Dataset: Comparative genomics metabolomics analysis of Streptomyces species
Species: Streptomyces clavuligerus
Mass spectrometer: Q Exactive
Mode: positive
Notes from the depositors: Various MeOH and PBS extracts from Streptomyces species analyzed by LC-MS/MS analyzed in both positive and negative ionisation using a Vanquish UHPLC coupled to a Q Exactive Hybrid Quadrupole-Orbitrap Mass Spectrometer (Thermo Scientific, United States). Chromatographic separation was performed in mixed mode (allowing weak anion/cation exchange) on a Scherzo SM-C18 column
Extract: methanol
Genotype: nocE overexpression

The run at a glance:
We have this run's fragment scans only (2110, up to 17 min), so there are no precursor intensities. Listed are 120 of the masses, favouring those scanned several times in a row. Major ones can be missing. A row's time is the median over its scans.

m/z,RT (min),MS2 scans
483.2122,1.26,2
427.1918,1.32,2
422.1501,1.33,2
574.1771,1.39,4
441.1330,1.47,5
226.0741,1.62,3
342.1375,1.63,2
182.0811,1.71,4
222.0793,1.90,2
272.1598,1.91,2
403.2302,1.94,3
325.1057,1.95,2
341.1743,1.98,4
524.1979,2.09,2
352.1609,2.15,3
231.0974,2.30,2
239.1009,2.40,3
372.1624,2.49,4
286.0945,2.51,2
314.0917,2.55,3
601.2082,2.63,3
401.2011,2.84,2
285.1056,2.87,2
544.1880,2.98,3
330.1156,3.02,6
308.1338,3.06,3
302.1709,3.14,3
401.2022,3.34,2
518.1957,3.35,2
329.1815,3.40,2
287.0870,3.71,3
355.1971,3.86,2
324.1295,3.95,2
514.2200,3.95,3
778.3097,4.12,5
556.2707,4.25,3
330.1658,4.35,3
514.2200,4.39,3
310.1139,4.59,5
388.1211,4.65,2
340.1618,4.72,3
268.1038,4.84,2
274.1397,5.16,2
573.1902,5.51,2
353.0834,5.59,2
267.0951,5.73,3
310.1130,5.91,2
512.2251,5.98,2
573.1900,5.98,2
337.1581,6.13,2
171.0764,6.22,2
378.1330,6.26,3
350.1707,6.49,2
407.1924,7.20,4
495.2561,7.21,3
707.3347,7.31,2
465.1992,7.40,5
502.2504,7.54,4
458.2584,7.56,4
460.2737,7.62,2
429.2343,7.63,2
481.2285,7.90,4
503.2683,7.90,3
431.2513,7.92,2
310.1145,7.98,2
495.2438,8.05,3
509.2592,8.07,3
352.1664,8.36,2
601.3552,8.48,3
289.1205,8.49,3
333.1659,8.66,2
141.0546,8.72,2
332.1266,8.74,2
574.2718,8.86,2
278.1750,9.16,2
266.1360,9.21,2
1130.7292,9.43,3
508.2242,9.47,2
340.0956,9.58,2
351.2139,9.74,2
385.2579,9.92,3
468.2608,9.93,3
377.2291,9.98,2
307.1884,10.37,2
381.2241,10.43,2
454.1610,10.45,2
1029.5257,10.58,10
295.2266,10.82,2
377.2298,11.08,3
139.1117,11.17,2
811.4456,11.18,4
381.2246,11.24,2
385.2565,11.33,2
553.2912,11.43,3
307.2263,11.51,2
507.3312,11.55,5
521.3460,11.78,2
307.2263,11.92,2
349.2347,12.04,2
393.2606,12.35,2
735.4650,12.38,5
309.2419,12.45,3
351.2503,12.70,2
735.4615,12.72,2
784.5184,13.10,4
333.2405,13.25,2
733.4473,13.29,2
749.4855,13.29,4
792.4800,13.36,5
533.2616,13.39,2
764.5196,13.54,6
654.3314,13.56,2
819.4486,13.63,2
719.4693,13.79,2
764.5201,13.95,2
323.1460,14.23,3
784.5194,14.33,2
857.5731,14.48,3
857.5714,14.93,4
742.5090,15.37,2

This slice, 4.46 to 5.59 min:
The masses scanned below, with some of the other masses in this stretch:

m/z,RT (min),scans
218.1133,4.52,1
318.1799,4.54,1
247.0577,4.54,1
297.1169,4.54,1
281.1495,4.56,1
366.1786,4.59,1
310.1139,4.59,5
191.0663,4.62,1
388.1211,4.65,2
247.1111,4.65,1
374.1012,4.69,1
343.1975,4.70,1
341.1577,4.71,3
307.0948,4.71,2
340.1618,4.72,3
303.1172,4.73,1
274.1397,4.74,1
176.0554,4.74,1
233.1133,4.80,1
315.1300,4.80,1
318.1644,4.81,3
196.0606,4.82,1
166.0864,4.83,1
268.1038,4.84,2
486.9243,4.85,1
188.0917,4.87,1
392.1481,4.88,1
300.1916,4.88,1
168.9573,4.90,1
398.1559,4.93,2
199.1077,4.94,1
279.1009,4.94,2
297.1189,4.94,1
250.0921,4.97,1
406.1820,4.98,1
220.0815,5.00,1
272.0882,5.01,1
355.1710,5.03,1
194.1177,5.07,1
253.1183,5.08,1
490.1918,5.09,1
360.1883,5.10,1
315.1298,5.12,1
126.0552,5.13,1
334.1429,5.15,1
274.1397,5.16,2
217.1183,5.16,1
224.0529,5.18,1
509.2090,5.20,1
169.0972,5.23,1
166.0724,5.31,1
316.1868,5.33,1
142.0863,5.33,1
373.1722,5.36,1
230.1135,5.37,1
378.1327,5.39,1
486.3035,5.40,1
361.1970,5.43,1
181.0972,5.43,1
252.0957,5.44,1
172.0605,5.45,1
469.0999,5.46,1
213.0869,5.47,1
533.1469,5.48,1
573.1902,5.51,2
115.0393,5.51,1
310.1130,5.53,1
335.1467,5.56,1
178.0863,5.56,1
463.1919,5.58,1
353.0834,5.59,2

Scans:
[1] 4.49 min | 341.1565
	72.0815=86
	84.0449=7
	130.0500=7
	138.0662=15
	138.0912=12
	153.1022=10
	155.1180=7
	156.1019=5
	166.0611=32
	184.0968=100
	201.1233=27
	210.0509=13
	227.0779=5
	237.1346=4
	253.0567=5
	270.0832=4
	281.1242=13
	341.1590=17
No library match. Tentative formulas, best first: C13H21N6O5+, score 0.64. Top candidate: [M+H]+ of C13H20N6O5. Assuming C13H21N6O5+: assigned product ions: 281.1242 C12H17N4O4+, 270.0832 C9H12N5O5+, 253.0567 C9H9N4O5+, 237.1346 C11H17N4O2+, 227.0779 C8H11N4O4+, 210.0509 C8H8N3O4+, 201.1233 C9H17N2O3+, 184.0968 C9H14NO3+, 166.0611 C7H8N3O2+, 156.1019 C8H14NO2+, 155.1180 C8H15N2O+, 153.1022 C8H13N2O+, 138.0912 C8H12NO+, 138.0662 C6H8N3O+, 130.0500 C5H8NO3+, 84.0449 C4H6NO+, 72.0815 C4H10N+.

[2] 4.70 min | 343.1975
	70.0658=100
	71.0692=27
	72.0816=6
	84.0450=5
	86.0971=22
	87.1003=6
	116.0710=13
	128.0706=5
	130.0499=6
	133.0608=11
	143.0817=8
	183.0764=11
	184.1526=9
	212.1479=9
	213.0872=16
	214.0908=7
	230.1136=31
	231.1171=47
C15H27N4O5+; most likely C15H26N4O5 as [M+H]+. No structure assigned. Estimated probability 0.99.
Assigned peaks: 230.1136 C9H16N3O4+ (C6H11NO lost); 213.0872 C9H13N2O4+ (C6H14N2O lost); 183.0764 C8H11N2O3+ (C7H16N2O2 lost); 143.0817 C6H11N2O2+; 133.0608 C4H9N2O3+; 130.0499 C5H8NO3+; 128.0706 C6H10NO2+; 116.0710 C5H10NO2+; 86.0971 C5H12N+; 84.0450 C4H6NO+; 72.0816 C4H10N+; 70.0658 C4H8N+

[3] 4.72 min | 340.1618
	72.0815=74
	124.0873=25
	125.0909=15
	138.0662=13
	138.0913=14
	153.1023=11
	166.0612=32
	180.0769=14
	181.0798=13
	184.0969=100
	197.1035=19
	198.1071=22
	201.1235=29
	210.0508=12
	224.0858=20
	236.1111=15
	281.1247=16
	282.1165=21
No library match. Formula: undetermined. Small ions: 153.1023 C8H13N2O+, 138.0913 C8H12NO+, 138.0662 C6H8N3O+, 124.0873 C6H10N3+, 72.0815 C4H10N+.

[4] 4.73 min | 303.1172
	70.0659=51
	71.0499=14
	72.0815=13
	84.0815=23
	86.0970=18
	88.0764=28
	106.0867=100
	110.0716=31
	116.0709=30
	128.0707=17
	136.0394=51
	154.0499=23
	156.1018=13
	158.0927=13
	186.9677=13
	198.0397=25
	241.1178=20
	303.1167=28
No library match. Formula: undetermined. Small ions: 158.0927 C6H12N3O2+, 156.1018 C8H14NO2+, 154.0499 C7H8NO3+, 128.0707 C6H10NO2+, 116.0709 C5H10NO2+, 110.0716 C5H8N3+, 106.0867 C4H12NO2+, 88.0764 C4H10NO+, 86.0970 C5H12N+, 84.0815 C5H10N+. Commonly read as 110.0716 (histidine immonium), 86.0970 (leucine or isoleucine immonium), 84.0815 (lysine or pipecolate immonium), though other structures fit.

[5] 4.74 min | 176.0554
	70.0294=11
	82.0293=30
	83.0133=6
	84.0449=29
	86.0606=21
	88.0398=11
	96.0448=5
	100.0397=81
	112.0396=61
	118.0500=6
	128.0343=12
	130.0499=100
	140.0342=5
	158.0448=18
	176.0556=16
The ion is C6H10NO5+. Estimated probability 0.99.
Assigned peaks: 176.0556 C6H10NO5+ (precursor); 158.0448 C6H8NO4+ (H2O lost); 140.0342 C6H6NO3+ (2 H2O lost); 130.0499 C5H8NO3+ (CH2O2 lost); 128.0343 C5H6NO3+ (CH4O2 lost); 118.0500 C4H8NO3+ (C2H2O2 lost); 112.0396 C5H6NO2+ (CH2O2 + H2O lost); 100.0397 C4H6NO2+ (C2H4O3 lost); 96.0448 C5H6NO+ (CH4O4 lost); 88.0398 C3H6NO2+ (C3H4O3 lost); 86.0606 C4H8NO+ (C2H2O4 lost); 84.0449 C4H6NO+ (C2H4O4 lost); 83.0133 C4H3O2+ (C2H7NO3 lost); 82.0293 C4H4NO+ (C2H6O4 lost); 70.0294 C3H4NO+ (C3H6O4 lost)

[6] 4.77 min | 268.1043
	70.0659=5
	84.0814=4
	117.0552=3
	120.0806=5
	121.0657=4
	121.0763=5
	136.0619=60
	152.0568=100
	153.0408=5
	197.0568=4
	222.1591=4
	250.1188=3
C10H14N5O4+; most likely C10H13N5O4 as [M+H]+. No structure assigned. Estimated probability 0.96. Class: Purine nucleosides.
Structure candidates for C10H13N5O4 [M+H]+, most likely first: 20% 2'-Deoxyguanosine, N=c1nc(O)c2ncn(C3CC(O)C(CO)O3)c2[nH]1; 4% O=c1[nH]c(NC2CC(O)C(CO)O2)nc2nc[nH]c12; 76% none of these
Assigned peaks: 197.0568 C8H9N2O4+ (C2H5N3 lost); 153.0408 C5H5N4O2+ (C5H9NO2 lost); 152.0568 C5H6N5O+ (C5H8O3 lost); 136.0619 C5H6N5+ (C5H8O4 lost); 121.0763 C7H9N2+ (C3H5N3O4 lost); 120.0806 C8H10N+ (C2H4N4O4 lost); 84.0814 C5H10N+ (C5H4N4O4 lost); 70.0659 C4H8N+ (C6H6N4O4 lost)

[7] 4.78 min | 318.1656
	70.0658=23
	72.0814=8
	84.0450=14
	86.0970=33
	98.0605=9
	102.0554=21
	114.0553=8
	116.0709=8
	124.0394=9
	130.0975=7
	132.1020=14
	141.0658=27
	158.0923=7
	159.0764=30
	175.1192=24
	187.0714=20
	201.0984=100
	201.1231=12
C13H24N3O6+; most likely C13H23N3O6 as [M+H]+. No structure assigned. This scan alone may not settle the call. Estimated probability 0.85.
Assigned peaks: 201.1231 C9H17N2O3+ (C4H7NO3 lost); 187.0714 C7H11N2O4+ (C6H13NO2 lost); 159.0764 C6H11N2O3+ (C7H13NO3 lost); 158.0923 C6H12N3O2+ (C7H12O4 lost); 141.0658 C6H9N2O2+ (C7H15NO4 lost); 132.1020 C6H14NO2+ (C7H10N2O4 lost); 130.0975 C5H12N3O+ (C8H12O5 lost); 124.0394 C6H6NO2+ (C7H18N2O4 lost); 116.0709 C5H10NO2+; 114.0553 C5H8NO2+; 102.0554 C4H8NO2+; 98.0605 C5H8NO+; 86.0970 C5H12N+; 84.0450 C4H6NO+; 72.0814 C4H10N+; 70.0658 C4H8N+

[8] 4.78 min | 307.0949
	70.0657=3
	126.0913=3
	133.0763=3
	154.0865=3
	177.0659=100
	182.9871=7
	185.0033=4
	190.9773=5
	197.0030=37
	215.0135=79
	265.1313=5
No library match. Tentative formulas, best first: C14H16ClN4O2+, score 0.18.

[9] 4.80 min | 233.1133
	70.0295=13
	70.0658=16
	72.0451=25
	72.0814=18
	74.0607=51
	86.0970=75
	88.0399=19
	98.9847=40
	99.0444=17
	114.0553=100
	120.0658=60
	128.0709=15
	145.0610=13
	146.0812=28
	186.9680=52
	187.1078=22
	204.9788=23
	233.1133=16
C9H17N2O5+; most likely C9H16N2O5 as [M+H]+. No structure assigned. Estimated probability 0.95.
Structure candidates for C9H16N2O5 [M+H]+, most likely first: 40% 2-(3-acetamidopropanoylamino)-3-hydroxybutanoic acid, CC(=O)NCCC(=O)NC(C(=O)O)C(C)O; 60% none of these
Assigned peaks: 233.1133 C9H17N2O5+ (precursor); 187.1078 C8H15N2O3+ (CH2O2 lost); 146.0812 C6H12NO3+ (C3H5NO2 lost); 145.0610 C5H9N2O3+ (C4H8O2 lost); 128.0709 C6H10NO2+ (C3H7NO3 lost); 120.0658 C4H10NO3+ (C5H7NO2 lost); 114.0553 C5H8NO2+ (C4H9NO3 lost); 99.0444 C5H7O2+ (C4H10N2O3 lost); 88.0399 C3H6NO2+ (C6H11NO3 lost); 86.0970 C5H12N+ (C4H5NO5 lost); 74.0607 C3H8NO+ (C6H9NO4 lost); 72.0814 C4H10N+ (C5H7NO5 lost); 72.0451 C3H6NO+ (C6H11NO4 lost); 70.0658 C4H8N+ (C5H9NO5 lost); 70.0295 C3H4NO+ (C6H13NO4 lost)

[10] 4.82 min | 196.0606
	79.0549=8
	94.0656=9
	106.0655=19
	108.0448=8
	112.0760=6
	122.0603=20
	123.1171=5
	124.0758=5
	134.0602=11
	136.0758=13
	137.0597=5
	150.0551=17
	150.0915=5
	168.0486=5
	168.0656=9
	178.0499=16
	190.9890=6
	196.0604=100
The ion is C9H10NO4+. Estimated probability 0.97.
Assigned peaks: 196.0604 C9H10NO4+ (precursor); 178.0499 C9H8NO3+ (H2O lost); 168.0656 C8H10NO3+ (CO lost); 150.0551 C8H8NO2+ (CH2O2 lost); 137.0597 C8H9O2+ (CHNO2 lost); 134.0602 C8H8NO+ (CH2O3 lost); 124.0758 C7H10NO+ (C2O3 lost); 122.0603 C7H8NO+ (C2H2O3 lost); 112.0760 C6H10NO+ (C3O3 lost); 108.0448 C6H6NO+ (C3H4O3 lost); 106.0655 C7H8N+ (C2H2O4 lost); 94.0656 C6H8N+ (C3H2O4 lost); 79.0549 C6H7+ (C3H3NO4 lost)

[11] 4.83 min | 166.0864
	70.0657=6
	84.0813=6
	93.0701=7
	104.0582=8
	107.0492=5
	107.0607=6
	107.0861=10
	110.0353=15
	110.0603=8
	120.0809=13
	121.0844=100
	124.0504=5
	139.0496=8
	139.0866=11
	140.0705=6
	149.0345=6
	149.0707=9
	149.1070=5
C9H12NO2+; most likely C9H11NO2 as [M+H]+. No structure assigned. Much of the strong signal is not assigned to this ion.

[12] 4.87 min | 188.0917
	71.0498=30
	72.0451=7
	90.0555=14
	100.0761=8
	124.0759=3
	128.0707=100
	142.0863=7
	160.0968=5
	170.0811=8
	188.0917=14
C8H14NO4+; most likely C8H13NO4 as [M+H]+. No structure assigned. Estimated probability 0.75.
Assigned peaks: 188.0917 C8H14NO4+ (precursor); 170.0811 C8H12NO3+ (H2O lost); 160.0968 C7H14NO3+ (CO lost); 142.0863 C7H12NO2+ (CH2O2 lost); 128.0707 C6H10NO2+ (C2H4O2 lost); 100.0761 C5H10NO+ (C3H4O3 lost); 90.0555 C3H8NO2+ (C5H6O2 lost); 72.0451 C3H6NO+ (C5H8O3 lost); 71.0498 C4H7O+ (C4H7NO3 lost)

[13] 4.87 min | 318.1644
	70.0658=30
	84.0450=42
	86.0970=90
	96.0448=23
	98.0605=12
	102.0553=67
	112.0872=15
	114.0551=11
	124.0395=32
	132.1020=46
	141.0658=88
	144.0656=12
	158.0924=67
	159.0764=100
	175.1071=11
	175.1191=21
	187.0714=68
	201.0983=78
C13H24N3O6+; most likely C13H23N3O6 as [M+H]+. No structure assigned. Estimated probability 0.94.
Structure candidates for C13H23N3O6 [M+H]+, most likely first: 9% Glu-Gly-Ile, CCC(C)C(NC(=O)CNC(=O)C(N)CCC(=O)O)C(=O)O; 4% Glu-Gly-Leu, CC(C)CC(NC(=O)CNC(=O)C(N)CCC(=O)O)C(=O)O; 4% Gly-Glu-Ile, CCC(C)C(NC(=O)C(CCC(=O)O)NC(=O)CN)C(=O)O; 3% Gly-Glu-Leu, CC(C)CC(NC(=O)C(CCC(=O)O)NC(=O)CN)C(=O)O; 80% none of these
Assigned peaks: 187.0714 C7H11N2O4+ (C6H13NO2 lost); 159.0764 C6H11N2O3+ (C7H13NO3 lost); 158.0924 C6H12N3O2+ (C7H12O4 lost); 144.0656 C6H10NO3+ (C7H14N2O3 lost); 141.0658 C6H9N2O2+ (C7H15NO4 lost); 132.1020 C6H14NO2+ (C7H10N2O4 lost); 124.0395 C6H6NO2+ (C7H18N2O4 lost); 114.0551 C5H8NO2+; 112.0872 C5H10N3+; 102.0553 C4H8NO2+; 98.0605 C5H8NO+; 96.0448 C5H6NO+; 86.0970 C5H12N+; 84.0450 C4H6NO+; 70.0658 C4H8N+

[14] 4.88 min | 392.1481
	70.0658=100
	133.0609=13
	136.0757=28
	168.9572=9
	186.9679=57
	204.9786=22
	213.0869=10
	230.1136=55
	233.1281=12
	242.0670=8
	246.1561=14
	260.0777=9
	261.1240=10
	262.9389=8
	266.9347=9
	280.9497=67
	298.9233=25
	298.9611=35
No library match. Formula: undetermined. Small ions: 136.0757 C8H10NO+, 70.0658 C4H8N+. Commonly read as 136.0757 (tyrosine immonium), 70.0658 (proline immonium), though other structures fit.

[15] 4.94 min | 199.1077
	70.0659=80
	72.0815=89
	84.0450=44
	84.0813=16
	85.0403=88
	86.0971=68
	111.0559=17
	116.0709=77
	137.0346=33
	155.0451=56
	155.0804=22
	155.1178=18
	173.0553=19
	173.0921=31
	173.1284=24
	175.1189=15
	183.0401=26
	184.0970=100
The ion is C9H15N2O3+. Estimated probability 0.99. Class: Carboxylic acids and derivatives.
Assigned peaks: 173.0921 C7H13N2O3+ (C2H2 lost); 155.1178 C8H15N2O+ (CO2 lost); 155.0451 C6H7N2O3+ (C3H8 lost); 137.0346 C6H5N2O2+; 116.0709 C5H10NO2+ (C4H5NO lost); 111.0559 C5H7N2O+ (C4H8O2 lost); 86.0971 C5H12N+ (C4H3NO3 lost); 85.0403 C3H5N2O+ (C6H10O2 lost); 84.0813 C5H10N+ (C4H5NO3 lost); 84.0450 C4H6NO+ (C5H9NO2 lost); 72.0815 C4H10N+ (C5H5NO3 lost); 70.0659 C4H8N+ (C5H7NO3 lost)

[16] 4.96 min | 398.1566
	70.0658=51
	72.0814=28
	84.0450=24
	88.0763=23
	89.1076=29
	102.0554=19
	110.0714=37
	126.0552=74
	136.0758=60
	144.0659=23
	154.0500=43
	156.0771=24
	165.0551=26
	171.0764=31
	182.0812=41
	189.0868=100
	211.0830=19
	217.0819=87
C17H24N3O8+; most likely C17H23N3O8 as [M+H]+. No structure assigned. Estimated probability 0.94.
Structure candidates for C17H23N3O8 [M+H]+, most likely first: 49% Ser-Glu-Tyr, NC(CO)C(=O)NC(CCC(=O)O)C(=O)NC(Cc1ccc(O)cc1)C(=O)O; 51% none of these
Assigned peaks: 217.0819 C8H13N2O5+ (C9H11NO3 lost); 189.0868 C7H13N2O4+; 182.0812 C9H12NO3+; 171.0764 C7H11N2O3+; 165.0551 C9H9O3+; 156.0771 C6H10N3O2+; 154.0500 C7H8NO3+; 144.0659 C6H10NO3+; 136.0758 C8H10NO+; 126.0552 C6H8NO2+; 110.0714 C5H8N3+; 102.0554 C4H8NO2+; 89.1076 C4H13N2+; 88.0763 C4H10NO+; 84.0450 C4H6NO+; 72.0814 C4H10N+; 70.0658 C4H8N+

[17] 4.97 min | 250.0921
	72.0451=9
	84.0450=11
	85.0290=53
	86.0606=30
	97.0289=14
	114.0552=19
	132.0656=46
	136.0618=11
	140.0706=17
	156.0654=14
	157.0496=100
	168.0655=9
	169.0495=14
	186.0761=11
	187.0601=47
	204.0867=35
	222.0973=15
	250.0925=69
The ion is C9H16NO7+. Estimated probability 0.99.
Assigned peaks: 250.0925 C9H16NO7+ (precursor); 222.0973 C8H16NO6+ (CO lost); 204.0867 C8H14NO5+ (CH2O2 lost); 187.0601 C8H11O5+ (CH5NO2 lost); 186.0761 C8H12NO4+ (CH2O2 + H2O lost); 169.0495 C8H9O4+; 168.0655 C8H10NO3+; 157.0496 C7H9O4+ (C2H7NO3 lost); 156.0654 C7H10NO3+ (C2H6O4 lost); 140.0706 C7H10NO2+ (C2H6O5 lost); 132.0656 C5H10NO3+ (C4H6O4 lost); 114.0552 C5H8NO2+ (C4H8O5 lost); 97.0289 C5H5O2+ (C4H11NO5 lost); 86.0606 C4H8NO+ (C5H8O6 lost); 85.0290 C4H5O2+ (C5H11NO5 lost); 84.0450 C4H6NO+ (C5H10O6 lost); 72.0451 C3H6NO+ (C6H10O6 lost)

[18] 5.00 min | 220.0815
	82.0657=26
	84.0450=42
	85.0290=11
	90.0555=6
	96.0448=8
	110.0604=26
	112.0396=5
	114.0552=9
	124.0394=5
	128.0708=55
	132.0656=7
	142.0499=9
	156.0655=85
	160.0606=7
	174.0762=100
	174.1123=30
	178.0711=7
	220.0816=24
C8H13NO6, [M+H]+: CC(NC(CCC(=O)O)C(=O)O)C(=O)O or an isomer (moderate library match).
Assigned peaks: 220.0816 C8H14NO6+ (precursor); 174.0762 C7H12NO4+ (CH2O2 lost); 156.0655 C7H10NO3+ (CH2O2 + H2O lost); 142.0499 C6H8NO3+ (C2H6O3 lost); 128.0708 C6H10NO2+ (C2H4O4 lost); 110.0604 C6H8NO+ (C2H6O5 lost); 90.0555 C3H8NO2+ (C5H6O4 lost); 85.0290 C4H5O2+ (C4H9NO4 lost); 84.0450 C4H6NO+ (C4H8O5 lost); 82.0657 C5H8N+ (C3H6O6 lost)

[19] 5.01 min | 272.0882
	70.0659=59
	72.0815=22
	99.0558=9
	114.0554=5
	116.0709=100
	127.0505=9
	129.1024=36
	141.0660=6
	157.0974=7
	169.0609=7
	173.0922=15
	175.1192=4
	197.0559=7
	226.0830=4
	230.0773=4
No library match. Formula: undetermined. Small ions: 173.0922 C7H13N2O3+, 169.0609 C7H9N2O3+, 157.0974 C7H13N2O2+, 141.0660 C6H9N2O2+, 129.1024 C6H13N2O+, 127.0505 C5H7N2O2+, 116.0709 C5H10NO2+, 99.0558 C4H7N2O+.

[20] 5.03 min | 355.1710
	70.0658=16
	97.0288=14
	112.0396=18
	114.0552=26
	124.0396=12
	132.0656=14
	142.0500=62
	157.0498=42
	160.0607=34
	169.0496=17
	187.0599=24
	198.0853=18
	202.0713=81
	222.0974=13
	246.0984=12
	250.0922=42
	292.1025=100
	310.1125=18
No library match. Formula: undetermined. Small ions: 160.0607 C6H10NO4+, 157.0498 C7H9O4+, 142.0500 C6H8NO3+, 132.0656 C5H10NO3+, 124.0396 C6H6NO2+, 114.0552 C5H8NO2+, 112.0396 C5H6NO2+, 97.0288 C5H5O2+, 70.0658 C4H8N+. Commonly read as 70.0658 (proline immonium), though other structures fit.

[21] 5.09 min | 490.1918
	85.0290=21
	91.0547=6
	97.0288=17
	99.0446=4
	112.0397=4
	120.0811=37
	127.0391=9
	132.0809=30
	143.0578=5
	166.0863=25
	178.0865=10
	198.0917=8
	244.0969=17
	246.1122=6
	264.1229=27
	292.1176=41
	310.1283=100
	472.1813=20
C21H32NO12+; most likely C21H31NO12 as [M+H]+. No structure assigned. Estimated probability 0.98.
Structure candidates for C21H31NO12 [M+H]+, most likely first: 19% O=C(O)C(Cc1ccccc1)NCC1(O)OCC(O)C(OC2OC(CO)C(O)C(O)C2O)C1O; 5% O=C(O)C(Cc1ccccc1)NCC1(O)OC(CO)C(OC2OC(CO)C(O)C(O)C2O)C1O (in silico); 76% none of these
Assigned peaks: 472.1813 C21H30NO11+ (H2O lost); 310.1283 C15H20NO6+ (C6H12O6 lost); 264.1229 C14H18NO4+; 246.1122 C14H16NO3+; 244.0969 C14H14NO3+; 198.0917 C13H12NO+; 178.0865 C10H12NO2+; 166.0863 C9H12NO2+; 132.0809 C9H10N+; 127.0391 C6H7O3+; 120.0811 C8H10N+; 112.0397 C5H6NO2+; 97.0288 C5H5O2+; 91.0547 C7H7+; 85.0290 C4H5O2+

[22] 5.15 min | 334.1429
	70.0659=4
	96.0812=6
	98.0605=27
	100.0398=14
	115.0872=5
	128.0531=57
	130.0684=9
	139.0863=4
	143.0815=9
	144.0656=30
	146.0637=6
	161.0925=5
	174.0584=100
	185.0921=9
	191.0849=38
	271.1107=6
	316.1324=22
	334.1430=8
C13H24N3O5S+; most likely C13H23N3O5S as [M+H]+. No structure assigned. Estimated probability 0.97. Class: Carboxylic acids and derivatives.
Structure candidates for C13H23N3O5S [M+H]+, most likely first: 18% CC1(C)SC(CNC(=O)CCCC(N)C(=O)O)NC1C(=O)O (in silico); 82% none of these
Assigned peaks: 334.1430 C13H24N3O5S+ (precursor); 316.1324 C13H22N3O4S+ (H2O lost); 191.0849 C7H15N2O2S+ (C6H9NO3 lost); 185.0921 C8H13N2O3+ (C5H11NO2S lost); 174.0584 C7H12NO2S+ (C6H12N2O3 lost); 161.0925 C6H13N2O3+ (C7H11NO2S lost); 146.0637 C6H12NOS+ (C7H12N2O4 lost); 144.0656 C6H10NO3+ (C7H14N2O2S lost); 143.0815 C6H11N2O2+ (C7H13NO3S lost); 139.0863 C7H11N2O+ (C6H13NO4S lost); 130.0684 C6H12NS+; 128.0531 C6H10NS+; 115.0872 C5H11N2O+; 100.0398 C4H6NO2+; 98.0605 C5H8NO+; 96.0812 C6H10N+

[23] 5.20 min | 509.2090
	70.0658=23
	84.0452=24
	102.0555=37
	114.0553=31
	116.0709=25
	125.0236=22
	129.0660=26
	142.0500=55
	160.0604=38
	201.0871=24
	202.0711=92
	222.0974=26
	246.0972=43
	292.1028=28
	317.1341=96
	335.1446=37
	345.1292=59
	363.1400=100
C19H33N4O12+; most likely C19H32N4O12 as [M+H]+. No structure assigned. Estimated probability 0.97. Class: Carboxylic acids and derivatives.
Assigned peaks: 363.1400 C14H23N2O9+ (C5H10N2O3 lost); 345.1292 C14H21N2O8+ (C5H12N2O4 lost); 317.1341 C13H21N2O7+ (C6H12N2O5 lost); 292.1028 C11H18NO8+; 246.0972 C10H16NO6+; 222.0974 C8H16NO6+; 202.0711 C8H12NO5+; 201.0871 C8H13N2O4+; 160.0604 C6H10NO4+; 142.0500 C6H8NO3+; 129.0660 C5H9N2O2+; 125.0236 C6H5O3+; 116.0709 C5H10NO2+; 114.0553 C5H8NO2+; 102.0555 C4H8NO2+; 84.0452 C4H6NO+; 70.0658 C4H8N+

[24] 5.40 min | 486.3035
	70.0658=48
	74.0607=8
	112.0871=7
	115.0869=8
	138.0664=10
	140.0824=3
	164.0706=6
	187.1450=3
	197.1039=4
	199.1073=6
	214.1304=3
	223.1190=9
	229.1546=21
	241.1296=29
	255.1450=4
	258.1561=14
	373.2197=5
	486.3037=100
C21H40N7O6+; most likely C21H39N7O6 as [M+H]+. No structure assigned. Estimated probability 0.99.
Assigned peaks: 486.3037 C21H40N7O6+ (precursor); 373.2197 C15H29N6O5+ (C6H11NO lost); 258.1561 C10H20N5O3+; 255.1450 C11H19N4O3+; 241.1296 C10H17N4O3+; 229.1546 C11H21N2O3+; 214.1304 C8H16N5O2+; 199.1073 C9H15N2O3+; 197.1039 C8H13N4O2+; 187.1450 C9H19N2O2+; 164.0706 C9H10NO2+; 140.0824 C6H10N3O+; 138.0664 C6H8N3O+; 115.0869 C5H11N2O+; 112.0871 C5H10N3+; 74.0607 C3H8NO+; 70.0658 C4H8N+

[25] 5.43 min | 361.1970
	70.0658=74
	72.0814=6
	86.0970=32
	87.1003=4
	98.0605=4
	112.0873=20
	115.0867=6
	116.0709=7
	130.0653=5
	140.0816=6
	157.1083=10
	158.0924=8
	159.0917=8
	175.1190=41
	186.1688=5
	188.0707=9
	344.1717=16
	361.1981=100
C17H25N6O3+; most likely C17H24N6O3 as [M+H]+. No structure assigned. Estimated probability 0.95. Class: Carboxylic acids and derivatives.
Structure candidates for C17H24N6O3 [M+H]+, most likely first: 19% N=C(N)NCCCC(N)C(=O)NC(Cc1c[nH]c2ccccc12)C(=O)O; 81% none of these
Assigned peaks: 361.1981 C17H25N6O3+ (precursor); 344.1717 C17H22N5O3+ (NH3 lost); 188.0707 C11H10NO2+ (C6H15N5O lost); 175.1190 C6H15N4O2+ (C11H10N2O lost); 159.0917 C10H11N2+; 158.0924 C6H12N3O2+; 157.1083 C6H13N4O+; 140.0816 C6H10N3O+; 130.0653 C9H8N+; 116.0709 C5H10NO2+; 115.0867 C5H11N2O+; 112.0873 C5H10N3+; 98.0605 C5H8NO+; 86.0970 C5H12N+; 72.0814 C4H10N+; 70.0658 C4H8N+

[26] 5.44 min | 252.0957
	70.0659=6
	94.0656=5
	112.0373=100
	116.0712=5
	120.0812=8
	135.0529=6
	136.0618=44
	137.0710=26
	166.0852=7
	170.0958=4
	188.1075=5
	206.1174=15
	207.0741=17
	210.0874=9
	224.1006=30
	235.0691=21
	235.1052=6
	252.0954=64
The ion is C9H15N3NaO4+. Another ion of the same compound would help confirm this. Estimated probability 0.93.
Assigned peaks: 252.0954 C9H15N3NaO4+ (precursor); 235.0691 C9H12N2NaO4+ (NH3 lost); 224.1006 C8H15N3NaO3+ (CO lost); 210.0874 C9H12N3O3+; 207.0741 C8H12N2NaO3+ (CH3NO lost); 166.0852 C7H13NNaO2+ (C2H2N2O2 lost); 137.0710 C7H9N2O+ (C2H6NNaO3 lost); 135.0529 C5H8N2NaO+ (C4H7NO3 lost); 120.0812 C8H10N+ (CH5N2NaO4 lost); 116.0712 C5H10NO2+ (C4H5N2NaO2 lost); 112.0373 C3H7NNaO2+ (C6H8N2O2 lost); 94.0656 C6H8N+ (C3H7N2NaO4 lost); 70.0659 C4H8N+ (C5H7N2NaO4 lost)

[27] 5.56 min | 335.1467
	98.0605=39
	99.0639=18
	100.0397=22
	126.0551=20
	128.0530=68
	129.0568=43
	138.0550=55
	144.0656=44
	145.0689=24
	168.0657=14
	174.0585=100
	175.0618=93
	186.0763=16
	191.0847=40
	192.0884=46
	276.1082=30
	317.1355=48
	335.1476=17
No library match. Formula: undetermined. Small ions: 168.0657 C8H10NO3+, 144.0656 C6H10NO3+, 138.0550 C7H8NO2+, 126.0551 C6H8NO2+, 100.0397 C4H6NO2+, 98.0605 C5H8NO+.

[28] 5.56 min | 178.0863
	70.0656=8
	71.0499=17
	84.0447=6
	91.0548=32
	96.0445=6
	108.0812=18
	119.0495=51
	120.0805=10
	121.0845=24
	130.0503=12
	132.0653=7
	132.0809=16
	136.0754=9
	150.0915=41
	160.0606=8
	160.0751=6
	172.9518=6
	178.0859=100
C10H12NO2+; most likely C10H11NO2 as [M+H]+. No structure assigned. Estimated probability 0.81.
Structure candidates, most likely first: 14% N-Acetyldopamine, CC(=O)NCCc1ccc(O)c(O)c1 as [M+H-H2O]+; 7% CN1CC23CC1C=CC2=CC(=O)O3 as [M+H]+; 5% 1-methyl-3-[(1Z)-3-methylbuta-1,3-dienyl]pyrrole-2,5-dione, C=C(C)C=CC1=CC(=O)N(C)C1=O as [M+H]+; 74% none of these
Assigned peaks: 178.0859 C10H12NO2+ (precursor); 150.0915 C9H12NO+ (CO lost); 136.0754 C8H10NO+ (C2H2O lost); 132.0809 C9H10N+ (CH2O2 lost); 120.0805 C8H10N+ (C2H2O2 lost); 119.0495 C8H7O+ (C2H5NO lost); 108.0812 C7H10N+ (C3H2O2 lost); 96.0445 C5H6NO+ (C5H6O lost); 91.0548 C7H7+ (C3H5NO2 lost); 84.0447 C4H6NO+ (C6H6O lost); 71.0499 C4H7O+ (C6H5NO lost); 70.0656 C4H8N+ (C6H4O2 lost)

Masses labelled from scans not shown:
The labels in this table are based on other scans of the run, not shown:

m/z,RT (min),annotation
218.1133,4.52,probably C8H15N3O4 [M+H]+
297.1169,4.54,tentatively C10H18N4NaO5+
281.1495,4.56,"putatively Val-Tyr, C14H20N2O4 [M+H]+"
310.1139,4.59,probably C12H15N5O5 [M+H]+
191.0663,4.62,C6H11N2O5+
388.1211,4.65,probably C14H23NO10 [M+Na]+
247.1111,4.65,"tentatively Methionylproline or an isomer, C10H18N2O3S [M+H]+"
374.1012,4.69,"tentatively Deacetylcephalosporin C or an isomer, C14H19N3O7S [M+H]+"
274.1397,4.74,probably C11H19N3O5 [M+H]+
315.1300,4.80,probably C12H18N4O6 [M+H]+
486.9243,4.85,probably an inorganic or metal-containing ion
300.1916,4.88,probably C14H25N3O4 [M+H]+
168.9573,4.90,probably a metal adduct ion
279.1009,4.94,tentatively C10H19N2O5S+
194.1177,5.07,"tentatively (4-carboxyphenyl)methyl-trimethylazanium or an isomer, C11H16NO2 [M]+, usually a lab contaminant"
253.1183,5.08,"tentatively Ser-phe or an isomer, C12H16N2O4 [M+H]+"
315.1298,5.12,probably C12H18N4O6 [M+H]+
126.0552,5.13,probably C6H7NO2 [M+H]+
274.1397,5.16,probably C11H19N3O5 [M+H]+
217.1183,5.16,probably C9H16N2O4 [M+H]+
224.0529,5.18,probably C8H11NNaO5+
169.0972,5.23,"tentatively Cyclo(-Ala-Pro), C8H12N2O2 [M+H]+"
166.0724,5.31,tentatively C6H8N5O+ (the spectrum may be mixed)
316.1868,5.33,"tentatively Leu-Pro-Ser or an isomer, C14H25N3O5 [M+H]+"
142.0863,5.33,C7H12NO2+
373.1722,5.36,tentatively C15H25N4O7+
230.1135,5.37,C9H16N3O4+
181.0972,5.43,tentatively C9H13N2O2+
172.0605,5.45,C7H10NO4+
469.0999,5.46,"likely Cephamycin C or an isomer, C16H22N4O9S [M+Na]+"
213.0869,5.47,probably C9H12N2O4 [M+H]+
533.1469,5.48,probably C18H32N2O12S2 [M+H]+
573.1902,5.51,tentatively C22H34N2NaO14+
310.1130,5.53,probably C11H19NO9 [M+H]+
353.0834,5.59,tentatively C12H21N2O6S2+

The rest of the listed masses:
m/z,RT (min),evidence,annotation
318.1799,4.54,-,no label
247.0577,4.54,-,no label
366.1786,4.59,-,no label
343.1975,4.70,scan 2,probably C15H26N4O5 [M+H]+
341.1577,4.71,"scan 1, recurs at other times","no label (perhaps background, or a peak's tail)"
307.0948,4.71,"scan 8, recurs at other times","no label (perhaps background, or a peak's tail)"
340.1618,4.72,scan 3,no label
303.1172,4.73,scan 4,no label
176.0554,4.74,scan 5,C6H10NO5+
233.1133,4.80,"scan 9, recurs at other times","probably C9H16N2O5 [M+H]+ (perhaps background, or a peak's tail)"
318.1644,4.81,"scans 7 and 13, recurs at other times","probably C13H23N3O6 [M+H]+ (perhaps background, or a peak's tail)"
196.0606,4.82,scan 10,C9H10NO4+
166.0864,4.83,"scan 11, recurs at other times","probably C9H11NO2 [M+H]+ (the spectrum may be mixed) (perhaps background, or a peak's tail)"
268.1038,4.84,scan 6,probably C10H13N5O4 [M+H]+
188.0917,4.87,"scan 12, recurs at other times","probably C8H13NO4 [M+H]+ (perhaps background, or a peak's tail)"
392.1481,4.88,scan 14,no label
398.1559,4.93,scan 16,probably C17H23N3O8 [M+H]+
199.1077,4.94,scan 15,C9H15N2O3+
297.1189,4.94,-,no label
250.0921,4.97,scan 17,C9H16NO7+
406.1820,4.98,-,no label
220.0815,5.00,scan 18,"tentatively CC(NC(CCC(=O)O)C(=O)O)C(=O)O or an isomer, C8H13NO6 [M+H]+"
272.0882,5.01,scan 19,no label
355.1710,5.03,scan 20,no label
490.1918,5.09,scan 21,probably C21H31NO12 [M+H]+
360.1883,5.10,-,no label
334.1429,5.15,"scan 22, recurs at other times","probably C13H23N3O5S [M+H]+ (perhaps background, or a peak's tail)"
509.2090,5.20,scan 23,probably C19H32N4O12 [M+H]+
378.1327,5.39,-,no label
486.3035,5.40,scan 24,probably C21H39N7O6 [M+H]+
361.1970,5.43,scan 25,probably C17H24N6O3 [M+H]+
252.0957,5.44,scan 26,probably C9H15N3NaO4+
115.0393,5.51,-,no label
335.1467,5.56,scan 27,no label
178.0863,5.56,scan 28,probably C10H11NO2 [M+H]+
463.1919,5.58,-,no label